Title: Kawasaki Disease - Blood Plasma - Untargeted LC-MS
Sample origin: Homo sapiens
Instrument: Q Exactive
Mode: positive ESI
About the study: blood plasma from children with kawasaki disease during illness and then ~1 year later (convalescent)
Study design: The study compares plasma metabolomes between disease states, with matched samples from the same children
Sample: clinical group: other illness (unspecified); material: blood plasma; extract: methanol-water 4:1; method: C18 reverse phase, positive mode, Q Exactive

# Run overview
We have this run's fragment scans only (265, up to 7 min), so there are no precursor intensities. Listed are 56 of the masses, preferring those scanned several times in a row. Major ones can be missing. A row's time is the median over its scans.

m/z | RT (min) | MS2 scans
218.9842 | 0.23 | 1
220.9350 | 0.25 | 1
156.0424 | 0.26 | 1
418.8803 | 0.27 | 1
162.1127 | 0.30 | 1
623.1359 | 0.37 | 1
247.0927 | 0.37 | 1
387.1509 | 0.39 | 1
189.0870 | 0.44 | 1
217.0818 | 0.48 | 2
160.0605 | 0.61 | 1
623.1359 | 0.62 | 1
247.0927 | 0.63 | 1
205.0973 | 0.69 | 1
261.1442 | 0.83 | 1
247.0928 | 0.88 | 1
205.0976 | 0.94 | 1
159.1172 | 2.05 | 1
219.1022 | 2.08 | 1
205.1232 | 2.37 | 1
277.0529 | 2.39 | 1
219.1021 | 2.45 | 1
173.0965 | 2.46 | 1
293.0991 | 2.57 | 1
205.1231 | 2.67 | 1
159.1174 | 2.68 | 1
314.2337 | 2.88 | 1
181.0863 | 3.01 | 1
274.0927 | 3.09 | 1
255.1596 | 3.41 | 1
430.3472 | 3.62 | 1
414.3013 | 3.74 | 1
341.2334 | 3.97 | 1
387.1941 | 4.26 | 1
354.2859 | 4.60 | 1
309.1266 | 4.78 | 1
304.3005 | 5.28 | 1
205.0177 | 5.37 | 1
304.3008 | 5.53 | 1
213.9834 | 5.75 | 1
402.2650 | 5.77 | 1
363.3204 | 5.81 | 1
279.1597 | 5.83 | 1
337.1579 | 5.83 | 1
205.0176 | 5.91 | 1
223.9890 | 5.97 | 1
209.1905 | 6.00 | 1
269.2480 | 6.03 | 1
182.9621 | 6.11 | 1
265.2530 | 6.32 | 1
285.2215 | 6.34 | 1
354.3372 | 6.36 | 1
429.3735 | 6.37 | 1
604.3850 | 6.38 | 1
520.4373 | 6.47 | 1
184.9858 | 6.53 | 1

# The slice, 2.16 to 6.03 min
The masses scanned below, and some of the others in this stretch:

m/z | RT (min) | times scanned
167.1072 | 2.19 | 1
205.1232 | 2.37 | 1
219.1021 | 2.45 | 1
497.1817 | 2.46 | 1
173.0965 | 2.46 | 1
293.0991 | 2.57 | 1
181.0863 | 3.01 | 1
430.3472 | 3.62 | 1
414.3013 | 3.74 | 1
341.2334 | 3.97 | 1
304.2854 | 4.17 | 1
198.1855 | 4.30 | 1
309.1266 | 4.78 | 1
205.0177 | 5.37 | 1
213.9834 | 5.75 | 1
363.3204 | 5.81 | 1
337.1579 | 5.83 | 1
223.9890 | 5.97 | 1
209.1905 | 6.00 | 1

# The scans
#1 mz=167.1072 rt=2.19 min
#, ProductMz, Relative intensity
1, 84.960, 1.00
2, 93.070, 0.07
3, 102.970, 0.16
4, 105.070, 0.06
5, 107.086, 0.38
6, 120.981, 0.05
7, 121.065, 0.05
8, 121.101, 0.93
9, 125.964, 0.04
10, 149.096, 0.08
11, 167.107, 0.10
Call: The ion is C10H15O2+. Estimated probability 1.00.
Annotated peaks: 167.107 C10H15O2+ precursor | 149.096 C10H13O+ | 121.101 C9H13+ | 121.065 C8H9O+ | 107.086 C8H11+ | 105.070 C8H9+ | 93.070 C7H9+

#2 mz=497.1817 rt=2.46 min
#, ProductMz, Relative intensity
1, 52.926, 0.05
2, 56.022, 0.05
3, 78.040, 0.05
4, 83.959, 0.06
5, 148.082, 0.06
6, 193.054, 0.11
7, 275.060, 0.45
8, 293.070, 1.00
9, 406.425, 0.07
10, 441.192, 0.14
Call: Ranked ion formulas (unconfirmed): C22H34NaO9S+ 0.09.

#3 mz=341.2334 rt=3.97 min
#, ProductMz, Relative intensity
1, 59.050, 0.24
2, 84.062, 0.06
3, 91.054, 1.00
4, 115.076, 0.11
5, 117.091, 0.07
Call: Ion formula probably C19H33O5+. Estimated probability 0.55.
Annotated peaks: 117.091 C6H13O2+ | 115.076 C6H11O2+ | 91.054 C7H7+ | 59.050 C3H7O+
Ranked candidates for C19H32O5 [M+H]+: 2-[2-[2-(2-phenylmethoxypropoxy)propoxy]propoxy]propan-1-ol, CC(CO)OCC(C)OCC(C)OCC(C)OCc1ccccc1: 0.33 | none of these: 0.67

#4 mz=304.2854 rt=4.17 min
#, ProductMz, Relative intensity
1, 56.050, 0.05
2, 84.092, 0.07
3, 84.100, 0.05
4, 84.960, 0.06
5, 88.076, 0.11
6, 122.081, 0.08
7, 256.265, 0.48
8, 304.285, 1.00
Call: [M+H]+ of C17H37NO3; a weak lead is N,N-bis(2-hydroxyethyl)tridecan-1-amine oxide, CCCCCCCCCCCCC[N+]([O-])(CCO)CCO or something close to it. Estimated probability 0.63.
Annotated peaks: 304.285 C17H38NO3+ precursor | 256.265 C16H34NO+ | 122.081 C4H12NO3+ | 88.076 C4H10NO+ | 56.050 C3H6N+

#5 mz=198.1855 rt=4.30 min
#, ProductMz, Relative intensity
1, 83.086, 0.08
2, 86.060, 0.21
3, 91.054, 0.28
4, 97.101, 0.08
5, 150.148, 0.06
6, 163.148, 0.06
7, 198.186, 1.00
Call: A weak lead: FA 11:1 amide of methylamine, C12H23NO, [M+H]+. Estimated probability 0.51.
Annotated peaks: 198.186 C12H24NO+ precursor | 163.148 C12H19+ | 97.101 C7H13+ | 91.054 C7H7+ | 86.060 C4H8NO+ | 83.086 C6H11+

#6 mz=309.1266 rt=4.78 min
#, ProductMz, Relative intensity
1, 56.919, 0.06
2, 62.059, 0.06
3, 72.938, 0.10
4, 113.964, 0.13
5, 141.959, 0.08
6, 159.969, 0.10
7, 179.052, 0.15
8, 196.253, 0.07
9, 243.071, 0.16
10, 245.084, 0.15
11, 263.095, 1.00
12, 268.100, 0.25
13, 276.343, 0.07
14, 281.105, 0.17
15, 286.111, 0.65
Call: Likely iron adduct ion: FeC14H25N2O2+. Estimated probability 0.58.

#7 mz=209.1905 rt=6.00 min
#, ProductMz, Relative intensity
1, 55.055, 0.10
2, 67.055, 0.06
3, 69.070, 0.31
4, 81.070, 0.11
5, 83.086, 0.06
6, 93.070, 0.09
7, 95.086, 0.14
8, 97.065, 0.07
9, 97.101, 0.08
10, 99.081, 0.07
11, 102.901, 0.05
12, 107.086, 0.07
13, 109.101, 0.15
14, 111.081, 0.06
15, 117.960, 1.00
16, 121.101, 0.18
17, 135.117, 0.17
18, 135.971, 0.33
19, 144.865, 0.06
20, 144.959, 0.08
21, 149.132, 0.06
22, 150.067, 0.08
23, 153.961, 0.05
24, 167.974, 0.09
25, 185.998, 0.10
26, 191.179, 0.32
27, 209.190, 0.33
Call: The ion is C14H25O+. Estimated probability 1.00.
Annotated peaks: 209.190 C14H25O+ precursor | 191.179 C14H23+ | 149.132 C11H17+ | 135.117 C10H15+ | 121.101 C9H13+ | 111.081 C7H11O+ | 109.101 C8H13+ | 107.086 C8H11+ | 99.081 C6H11O+ | 97.101 C7H13+ | 97.065 C6H9O+ | 95.086 C7H11+ | 93.070 C7H9+ | 83.086 C6H11+ | 81.070 C6H9+ | 69.070 C5H9+ | 67.055 C5H7+ | 55.055 C4H7+

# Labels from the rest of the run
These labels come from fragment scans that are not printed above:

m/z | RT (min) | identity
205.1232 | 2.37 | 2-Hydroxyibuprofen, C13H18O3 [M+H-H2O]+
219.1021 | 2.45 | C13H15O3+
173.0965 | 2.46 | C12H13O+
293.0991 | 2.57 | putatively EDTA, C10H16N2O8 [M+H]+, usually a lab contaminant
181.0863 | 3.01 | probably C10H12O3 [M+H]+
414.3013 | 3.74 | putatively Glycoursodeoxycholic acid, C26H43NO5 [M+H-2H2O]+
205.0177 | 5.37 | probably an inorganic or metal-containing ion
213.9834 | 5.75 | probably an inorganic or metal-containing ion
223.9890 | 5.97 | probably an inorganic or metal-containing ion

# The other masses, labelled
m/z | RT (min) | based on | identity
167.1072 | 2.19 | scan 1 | C10H15O2+
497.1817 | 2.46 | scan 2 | not assigned
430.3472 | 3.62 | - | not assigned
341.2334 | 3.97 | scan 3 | tentatively C19H33O5+
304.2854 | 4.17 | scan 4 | tentatively N,N-bis(2-hydroxyethyl)tridecan-1-amine oxide or an isomer, C17H37NO3 [M+H]+, usually a lab contaminant
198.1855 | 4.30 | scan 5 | tentatively FA 11:1 amide of methylamine, C12H23NO [M+H]+
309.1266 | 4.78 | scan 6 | probably an iron adduct ion
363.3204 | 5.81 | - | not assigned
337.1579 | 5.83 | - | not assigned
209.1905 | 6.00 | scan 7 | C14H25O+